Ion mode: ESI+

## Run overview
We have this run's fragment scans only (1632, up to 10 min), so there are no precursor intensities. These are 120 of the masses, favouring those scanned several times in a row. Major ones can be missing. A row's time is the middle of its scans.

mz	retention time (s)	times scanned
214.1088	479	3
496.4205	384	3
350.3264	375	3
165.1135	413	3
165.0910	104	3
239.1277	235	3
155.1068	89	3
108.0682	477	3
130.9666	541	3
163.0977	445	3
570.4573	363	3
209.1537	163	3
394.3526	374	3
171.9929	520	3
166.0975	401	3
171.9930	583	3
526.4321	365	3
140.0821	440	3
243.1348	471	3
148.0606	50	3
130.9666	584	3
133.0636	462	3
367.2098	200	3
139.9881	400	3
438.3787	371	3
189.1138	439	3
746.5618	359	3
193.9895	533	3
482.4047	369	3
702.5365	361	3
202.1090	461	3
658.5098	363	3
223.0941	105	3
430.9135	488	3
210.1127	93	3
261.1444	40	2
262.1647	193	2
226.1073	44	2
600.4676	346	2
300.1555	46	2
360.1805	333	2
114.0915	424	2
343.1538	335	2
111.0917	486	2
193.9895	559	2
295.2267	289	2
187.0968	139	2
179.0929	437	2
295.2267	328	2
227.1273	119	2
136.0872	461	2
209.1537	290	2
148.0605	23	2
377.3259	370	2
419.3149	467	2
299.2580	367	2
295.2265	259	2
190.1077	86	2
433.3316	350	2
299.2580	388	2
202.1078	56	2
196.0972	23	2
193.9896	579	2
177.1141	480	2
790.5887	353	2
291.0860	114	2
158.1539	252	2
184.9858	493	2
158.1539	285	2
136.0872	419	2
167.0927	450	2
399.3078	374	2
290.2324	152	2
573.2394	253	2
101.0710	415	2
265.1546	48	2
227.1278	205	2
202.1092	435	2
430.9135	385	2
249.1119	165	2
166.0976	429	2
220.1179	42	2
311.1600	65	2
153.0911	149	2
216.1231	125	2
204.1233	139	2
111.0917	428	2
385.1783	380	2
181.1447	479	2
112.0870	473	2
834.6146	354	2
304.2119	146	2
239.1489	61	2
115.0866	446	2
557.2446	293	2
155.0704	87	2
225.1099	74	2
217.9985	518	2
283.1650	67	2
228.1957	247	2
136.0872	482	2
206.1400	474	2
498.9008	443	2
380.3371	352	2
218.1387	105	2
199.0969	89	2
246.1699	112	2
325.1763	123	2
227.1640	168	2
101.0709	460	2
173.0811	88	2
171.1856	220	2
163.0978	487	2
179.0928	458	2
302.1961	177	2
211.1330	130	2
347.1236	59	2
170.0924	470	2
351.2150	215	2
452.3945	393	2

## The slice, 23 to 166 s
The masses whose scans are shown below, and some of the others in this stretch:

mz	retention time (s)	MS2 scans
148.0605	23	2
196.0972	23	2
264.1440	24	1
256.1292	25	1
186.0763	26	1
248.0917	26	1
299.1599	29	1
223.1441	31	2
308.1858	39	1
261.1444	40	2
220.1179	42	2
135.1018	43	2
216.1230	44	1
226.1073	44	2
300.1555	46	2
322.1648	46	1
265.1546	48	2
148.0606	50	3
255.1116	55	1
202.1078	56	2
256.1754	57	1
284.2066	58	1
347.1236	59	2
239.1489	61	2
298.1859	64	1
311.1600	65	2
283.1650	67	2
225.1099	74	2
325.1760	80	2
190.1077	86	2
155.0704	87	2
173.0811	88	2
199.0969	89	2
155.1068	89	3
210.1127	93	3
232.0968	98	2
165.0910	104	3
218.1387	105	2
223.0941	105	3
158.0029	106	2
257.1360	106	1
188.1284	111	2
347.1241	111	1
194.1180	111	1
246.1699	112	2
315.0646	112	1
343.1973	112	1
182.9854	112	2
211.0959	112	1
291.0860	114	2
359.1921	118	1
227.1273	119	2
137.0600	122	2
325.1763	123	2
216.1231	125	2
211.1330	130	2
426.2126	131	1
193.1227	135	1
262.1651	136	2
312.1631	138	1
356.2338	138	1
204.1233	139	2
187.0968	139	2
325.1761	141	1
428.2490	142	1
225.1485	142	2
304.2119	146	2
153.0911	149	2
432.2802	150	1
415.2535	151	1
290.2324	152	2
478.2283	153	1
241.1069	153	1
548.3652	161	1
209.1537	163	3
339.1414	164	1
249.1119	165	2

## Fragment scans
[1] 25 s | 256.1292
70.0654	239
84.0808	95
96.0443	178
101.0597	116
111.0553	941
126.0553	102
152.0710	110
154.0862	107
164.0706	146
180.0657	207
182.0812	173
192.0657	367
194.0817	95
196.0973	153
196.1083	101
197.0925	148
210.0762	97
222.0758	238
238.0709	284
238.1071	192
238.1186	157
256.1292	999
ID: Ion formula C11H18N3O4+; adduct and structure open.

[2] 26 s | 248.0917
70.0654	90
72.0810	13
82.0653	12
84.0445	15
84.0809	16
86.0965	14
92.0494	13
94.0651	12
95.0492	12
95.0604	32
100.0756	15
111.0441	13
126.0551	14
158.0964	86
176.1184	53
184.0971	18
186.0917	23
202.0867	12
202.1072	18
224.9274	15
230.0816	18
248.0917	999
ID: Ion formula C13H14NO4+; adduct and structure open.

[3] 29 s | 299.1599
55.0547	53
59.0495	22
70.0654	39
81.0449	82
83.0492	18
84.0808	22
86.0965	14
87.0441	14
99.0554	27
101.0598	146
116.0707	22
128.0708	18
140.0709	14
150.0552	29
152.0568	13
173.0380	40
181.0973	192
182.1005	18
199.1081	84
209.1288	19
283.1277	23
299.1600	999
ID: Tentative composition C14H23N2O5+. This ion alone may not settle the call.

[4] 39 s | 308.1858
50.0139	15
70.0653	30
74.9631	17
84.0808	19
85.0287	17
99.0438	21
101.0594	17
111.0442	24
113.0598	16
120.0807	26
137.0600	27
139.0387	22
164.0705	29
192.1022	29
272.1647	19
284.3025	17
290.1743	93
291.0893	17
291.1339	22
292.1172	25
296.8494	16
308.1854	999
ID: Tentative composition C17H26NO4+.

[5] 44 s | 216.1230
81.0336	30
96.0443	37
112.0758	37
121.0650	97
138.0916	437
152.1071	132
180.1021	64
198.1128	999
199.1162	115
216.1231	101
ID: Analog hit: swainsonine | OC1CN2CCCC(O)C2C1O | [M+H]+ | delta +42.0106 | +C2H2O. So [M+H]+ of C10H17NO4. The formula is firmer than the structure.

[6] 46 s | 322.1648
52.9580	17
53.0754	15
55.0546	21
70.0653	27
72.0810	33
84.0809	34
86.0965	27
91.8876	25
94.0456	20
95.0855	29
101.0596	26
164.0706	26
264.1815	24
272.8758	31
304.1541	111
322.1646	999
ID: Tentative composition C17H24NO5+.

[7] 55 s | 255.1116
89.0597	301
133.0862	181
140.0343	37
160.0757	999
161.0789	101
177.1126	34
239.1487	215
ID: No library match. Formula: undetermined. By mass alone: 133.0862 C6H13O3+, 89.0597 C4H9O2+.

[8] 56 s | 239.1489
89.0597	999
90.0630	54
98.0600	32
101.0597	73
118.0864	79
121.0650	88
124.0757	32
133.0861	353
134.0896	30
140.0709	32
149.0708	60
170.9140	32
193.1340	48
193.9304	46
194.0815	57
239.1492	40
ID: Ion formula C10H23O6+; adduct and structure open. Class: Organooxygen compounds. Possibly formed in the source.

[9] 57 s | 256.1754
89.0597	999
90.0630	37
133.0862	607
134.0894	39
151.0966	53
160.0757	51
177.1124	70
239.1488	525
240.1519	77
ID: pentaethylene glycol, OCCOCCOCCOCCOCCO; C10H22O6, [M+NH4]+. No standard was run. Class: Organooxygen compounds.
Chance of each structure for C10H22O6 [M+NH4]+: pentaethylene glycol, OCCOCCOCCOCCOCCO: 0.91; other: 0.09

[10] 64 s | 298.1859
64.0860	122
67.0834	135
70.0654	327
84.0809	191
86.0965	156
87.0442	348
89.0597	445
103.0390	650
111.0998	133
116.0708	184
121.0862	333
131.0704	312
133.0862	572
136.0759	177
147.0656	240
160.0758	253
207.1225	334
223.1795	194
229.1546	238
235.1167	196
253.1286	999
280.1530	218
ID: Ion formula C12H28NO7+; adduct and structure open.

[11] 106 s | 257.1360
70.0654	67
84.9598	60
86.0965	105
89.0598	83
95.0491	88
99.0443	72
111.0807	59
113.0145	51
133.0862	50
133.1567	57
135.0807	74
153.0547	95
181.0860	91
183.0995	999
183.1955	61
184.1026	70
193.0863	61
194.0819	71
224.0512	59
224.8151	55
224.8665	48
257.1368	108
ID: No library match. Formula: undetermined. By mass alone: 133.0862 C6H13O3+, 89.0598 C4H9O2+, 86.0965 C5H12N+, 70.0654 C4H8N+.

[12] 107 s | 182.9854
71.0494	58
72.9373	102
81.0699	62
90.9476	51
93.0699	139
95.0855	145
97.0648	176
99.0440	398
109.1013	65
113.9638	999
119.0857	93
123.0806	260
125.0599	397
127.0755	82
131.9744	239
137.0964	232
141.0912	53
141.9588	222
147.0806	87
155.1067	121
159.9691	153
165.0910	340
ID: Likely iron adduct ion: FeC5H7N2O2+.

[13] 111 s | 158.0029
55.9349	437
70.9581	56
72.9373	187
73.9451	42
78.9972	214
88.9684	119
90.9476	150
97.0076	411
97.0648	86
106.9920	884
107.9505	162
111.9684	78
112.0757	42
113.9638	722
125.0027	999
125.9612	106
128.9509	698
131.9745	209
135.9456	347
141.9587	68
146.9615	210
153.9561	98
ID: Likely iron adduct ion: FeC5H10O2+.

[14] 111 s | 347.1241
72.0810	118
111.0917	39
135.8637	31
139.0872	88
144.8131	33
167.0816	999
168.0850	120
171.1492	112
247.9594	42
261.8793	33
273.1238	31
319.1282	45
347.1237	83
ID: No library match. Formula candidates: C17H19N2O6+, score 0.75. If right, neutral C17H18N2O6, [M+H]+. By mass alone: 167.0816 C8H11N2O2+, 139.0872 C7H11N2O+, 72.0810 C4H10N+.

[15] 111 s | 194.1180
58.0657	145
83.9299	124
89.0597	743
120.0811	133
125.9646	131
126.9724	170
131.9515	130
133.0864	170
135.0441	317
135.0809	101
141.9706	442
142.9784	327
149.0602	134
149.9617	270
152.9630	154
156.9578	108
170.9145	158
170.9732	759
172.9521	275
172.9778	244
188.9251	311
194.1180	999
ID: Tentative composition C11H16NO2+. A better scan would help confirm this. Some main peaks are unassigned, so the spectrum may be mixed.

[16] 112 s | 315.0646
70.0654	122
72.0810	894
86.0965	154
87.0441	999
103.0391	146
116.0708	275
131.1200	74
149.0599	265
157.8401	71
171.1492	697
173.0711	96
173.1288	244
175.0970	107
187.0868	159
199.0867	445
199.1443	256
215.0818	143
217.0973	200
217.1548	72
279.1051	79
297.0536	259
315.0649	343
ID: Tentative composition C12H15N2O6S+. A better scan would help confirm this.

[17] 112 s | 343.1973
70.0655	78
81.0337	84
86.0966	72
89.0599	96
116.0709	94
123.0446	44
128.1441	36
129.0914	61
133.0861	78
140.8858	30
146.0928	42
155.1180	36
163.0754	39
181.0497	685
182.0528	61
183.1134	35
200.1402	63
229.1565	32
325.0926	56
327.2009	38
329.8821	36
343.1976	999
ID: Ion C15H27N4O5+, likely [M+H]+ of C15H26N4O5; structure open. A better scan would help confirm this.
Chance of each structure for C15H26N4O5 [M+H]+: Asn-Ile-Pro, CCC(C)C(NC(=O)C(N)CC(N)=O)C(=O)N1CCCC1C(=O)O: 0.22; Asn-Leu-Pro, CC(C)CC(NC(=O)C(N)CC(N)=O)C(=O)N1CCCC1C(=O)O: 0.07; other: 0.71

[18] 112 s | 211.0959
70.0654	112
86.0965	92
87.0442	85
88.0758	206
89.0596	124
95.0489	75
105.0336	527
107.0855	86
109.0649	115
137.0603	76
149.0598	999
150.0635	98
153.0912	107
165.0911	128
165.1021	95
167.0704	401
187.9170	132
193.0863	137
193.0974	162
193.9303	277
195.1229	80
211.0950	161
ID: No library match. Formula: undetermined. Losses from the precursor: H2O to 193.0863, CH2O2 to 165.0911. By mass alone: 167.0704 C9H11O3+, 165.0911 C10H13O2+, 109.0649 C7H9O+, 89.0596 C4H9O2+, 88.0758 C4H10NO+.

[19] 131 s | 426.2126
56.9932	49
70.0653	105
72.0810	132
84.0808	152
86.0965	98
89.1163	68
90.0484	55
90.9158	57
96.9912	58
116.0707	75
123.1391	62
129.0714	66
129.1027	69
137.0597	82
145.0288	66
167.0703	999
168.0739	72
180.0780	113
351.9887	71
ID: Ion C21H32NO8+, likely [M+NH4]+ of C21H28O8; structure open.

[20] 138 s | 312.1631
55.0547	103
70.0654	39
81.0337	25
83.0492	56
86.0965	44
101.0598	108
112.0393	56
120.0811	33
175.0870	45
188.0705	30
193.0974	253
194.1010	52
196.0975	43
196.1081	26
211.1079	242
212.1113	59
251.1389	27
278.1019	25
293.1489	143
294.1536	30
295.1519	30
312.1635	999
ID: Tentative composition C15H23N2O5+. The selected precursor is its M+1 isotope peak.

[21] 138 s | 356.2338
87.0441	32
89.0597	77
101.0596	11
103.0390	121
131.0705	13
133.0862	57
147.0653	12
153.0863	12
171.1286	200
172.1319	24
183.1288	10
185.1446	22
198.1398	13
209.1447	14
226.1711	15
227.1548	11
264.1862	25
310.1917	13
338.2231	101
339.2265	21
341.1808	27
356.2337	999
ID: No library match. Formula: undetermined. Losses from the precursor: H2O to 338.2231. By mass alone: 133.0862 C6H13O3+, 131.0705 C6H11O3+, 103.0390 C4H7O3+, 89.0597 C4H9O2+, 87.0441 C4H7O2+.

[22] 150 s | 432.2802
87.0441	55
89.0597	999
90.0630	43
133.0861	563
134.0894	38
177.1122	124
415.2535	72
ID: Likely Nonaethylene glycol, OCCOCCOCCOCCOCCOCCOCCOCCOCCO (C18H38O10, [M+NH4]+).
Chance of each structure for C18H38O10 [M+NH4]+: Nonaethylene glycol, OCCOCCOCCOCCOCCOCCOCCOCCOCCO: 0.88; other: 0.12

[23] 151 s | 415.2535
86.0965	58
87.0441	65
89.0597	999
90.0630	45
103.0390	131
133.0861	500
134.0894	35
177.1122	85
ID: Comes out with scan 22, and the two masses fit one molecule, C18H38O10, as [M+NH4]+ there and [M+H]+ here. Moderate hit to Nonaethylene glycol, OCCOCCOCCOCCOCCOCCOCCOCCOCCO; C18H38O10 as [M+H]+. The formula is firmer than the structure. (Organic oxygen compounds / Organooxygen compounds)

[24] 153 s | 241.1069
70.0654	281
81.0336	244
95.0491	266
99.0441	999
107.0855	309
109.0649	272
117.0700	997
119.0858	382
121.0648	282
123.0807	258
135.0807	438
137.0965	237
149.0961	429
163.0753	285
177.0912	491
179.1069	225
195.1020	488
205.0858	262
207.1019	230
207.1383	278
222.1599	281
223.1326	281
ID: Level 4: C12H16O5 | [M+H]+.

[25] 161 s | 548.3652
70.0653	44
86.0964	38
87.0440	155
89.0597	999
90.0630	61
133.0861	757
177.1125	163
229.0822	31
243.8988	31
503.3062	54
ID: Ion C24H54NO12+, likely [M+NH4]+ of C24H50O12; structure open. Class: Organooxygen compounds.
Chance of each structure for C24H50O12 [M+NH4]+: CCOCCOCCOCCOCCOCCOCCOCCOCCOCCOCCOCCO (in silico): 0.13; other: 0.87

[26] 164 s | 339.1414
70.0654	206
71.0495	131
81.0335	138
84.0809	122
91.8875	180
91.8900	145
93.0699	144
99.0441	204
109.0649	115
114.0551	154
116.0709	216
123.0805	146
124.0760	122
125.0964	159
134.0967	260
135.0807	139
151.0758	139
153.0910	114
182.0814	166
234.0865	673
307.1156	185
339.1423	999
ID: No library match. Formula: undetermined. Losses from the precursor: CH4O to 307.1156. By mass alone: 134.0967 C9H12N+, 125.0964 C8H13O+, 116.0709 C5H10NO2+, 99.0441 C5H7O2+, 70.0654 C4H8N+.

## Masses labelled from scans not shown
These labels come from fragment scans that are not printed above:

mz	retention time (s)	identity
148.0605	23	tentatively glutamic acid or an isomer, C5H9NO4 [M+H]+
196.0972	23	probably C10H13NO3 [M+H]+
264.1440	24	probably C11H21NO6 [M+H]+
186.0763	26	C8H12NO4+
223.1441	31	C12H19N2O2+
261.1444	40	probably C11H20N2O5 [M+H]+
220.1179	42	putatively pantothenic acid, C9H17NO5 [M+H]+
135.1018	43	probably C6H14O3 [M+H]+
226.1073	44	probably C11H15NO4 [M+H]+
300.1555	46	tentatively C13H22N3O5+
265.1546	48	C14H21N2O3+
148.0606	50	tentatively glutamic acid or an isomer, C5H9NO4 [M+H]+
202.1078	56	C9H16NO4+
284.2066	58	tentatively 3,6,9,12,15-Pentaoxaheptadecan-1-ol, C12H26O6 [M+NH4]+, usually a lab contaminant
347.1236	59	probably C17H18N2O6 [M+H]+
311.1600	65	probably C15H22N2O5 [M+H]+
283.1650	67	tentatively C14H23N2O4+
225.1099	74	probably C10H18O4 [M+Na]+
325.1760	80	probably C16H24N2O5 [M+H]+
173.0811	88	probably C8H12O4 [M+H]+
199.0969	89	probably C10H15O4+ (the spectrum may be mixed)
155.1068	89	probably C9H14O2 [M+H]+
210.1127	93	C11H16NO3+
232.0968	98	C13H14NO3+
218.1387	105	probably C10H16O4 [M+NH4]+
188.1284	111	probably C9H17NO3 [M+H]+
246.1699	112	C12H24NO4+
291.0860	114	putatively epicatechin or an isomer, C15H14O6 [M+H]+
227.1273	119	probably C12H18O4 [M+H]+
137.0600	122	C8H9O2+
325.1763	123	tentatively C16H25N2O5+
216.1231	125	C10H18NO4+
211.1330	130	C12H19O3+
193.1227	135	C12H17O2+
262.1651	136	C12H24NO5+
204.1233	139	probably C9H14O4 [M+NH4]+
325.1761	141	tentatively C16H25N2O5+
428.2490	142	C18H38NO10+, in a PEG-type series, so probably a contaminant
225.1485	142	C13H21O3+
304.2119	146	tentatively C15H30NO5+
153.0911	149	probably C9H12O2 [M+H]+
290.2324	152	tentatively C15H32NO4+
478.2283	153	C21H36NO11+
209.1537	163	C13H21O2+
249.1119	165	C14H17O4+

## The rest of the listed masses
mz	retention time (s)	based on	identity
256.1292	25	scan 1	C11H18N3O4+
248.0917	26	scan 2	C13H14NO4+
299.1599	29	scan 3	tentatively C14H23N2O5+
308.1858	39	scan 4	tentatively C17H26NO4+
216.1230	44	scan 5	probably C10H17NO4 [M+H]+
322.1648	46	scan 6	tentatively C17H24NO5+
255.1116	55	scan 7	unknown
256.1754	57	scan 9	pentaethylene glycol, C10H22O6 [M+NH4]+, usually a lab contaminant
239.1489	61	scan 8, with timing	probably [M+H]+ of the molecule that gives 256.1754 (pentaethylene glycol), usually a lab contaminant
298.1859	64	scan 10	C12H28NO7+
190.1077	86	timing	probably [M+NH4]+ of the molecule that gives 173.0811 (C8H12O4)
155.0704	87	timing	probably [M+H-H2O]+ of the molecule that gives 173.0811 (C8H12O4)
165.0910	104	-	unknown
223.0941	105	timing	probably [M+Na]+ of the molecule that gives 218.1387 (C10H16O4)
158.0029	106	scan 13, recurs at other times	probably an iron adduct ion (perhaps background, or a peak's tail)
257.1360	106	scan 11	unknown
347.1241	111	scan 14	unknown
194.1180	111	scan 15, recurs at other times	tentatively C11H16NO2+ (the spectrum may be mixed) (perhaps background, or a peak's tail)
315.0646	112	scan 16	tentatively C12H15N2O6S+
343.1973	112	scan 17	probably C15H26N4O5 [M+H]+
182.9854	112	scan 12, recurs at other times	probably an iron adduct ion (perhaps background, or a peak's tail)
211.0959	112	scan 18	unknown
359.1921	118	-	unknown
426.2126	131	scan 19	probably C21H28O8 [M+NH4]+
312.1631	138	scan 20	perhaps an isotope peak of C15H23N2O5+
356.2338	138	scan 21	unknown
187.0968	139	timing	probably [M+H]+ of the molecule that gives 204.1233 (C9H14O4)
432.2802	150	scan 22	likely Nonaethylene glycol, C18H38O10 [M+NH4]+, usually a lab contaminant
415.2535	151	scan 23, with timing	probably [M+H]+ of the molecule that gives 432.2802 (likely Nonaethylene glycol), usually a lab contaminant
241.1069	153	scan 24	probably C12H16O5 [M+H]+
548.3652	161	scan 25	probably C24H50O12 [M+NH4]+
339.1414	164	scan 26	unknown

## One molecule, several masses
- At 57 s, 2 masses probably come from one molecule, pentaethylene glycol (C10H22O6), usually a lab contaminant: 256.1754 [M+NH4]+ and 239.1489 [M+H]+.
- At 88 s, 3 masses probably come from one molecule, C8H12O4: 173.0811 [M+H]+, 190.1077 [M+NH4]+ and 155.0704 [M+H-H2O]+.
- At 105 s, 2 masses probably come from one molecule, C10H16O4: 218.1387 [M+NH4]+ and 223.0941 [M+Na]+.
- At 139 s, 2 masses probably come from one molecule, C9H14O4: 204.1233 [M+NH4]+ and 187.0968 [M+H]+.
- At 150 s, 2 masses probably come from one molecule, likely Nonaethylene glycol (C18H38O10), usually a lab contaminant: 432.2802 [M+NH4]+ and 415.2535 [M+H]+.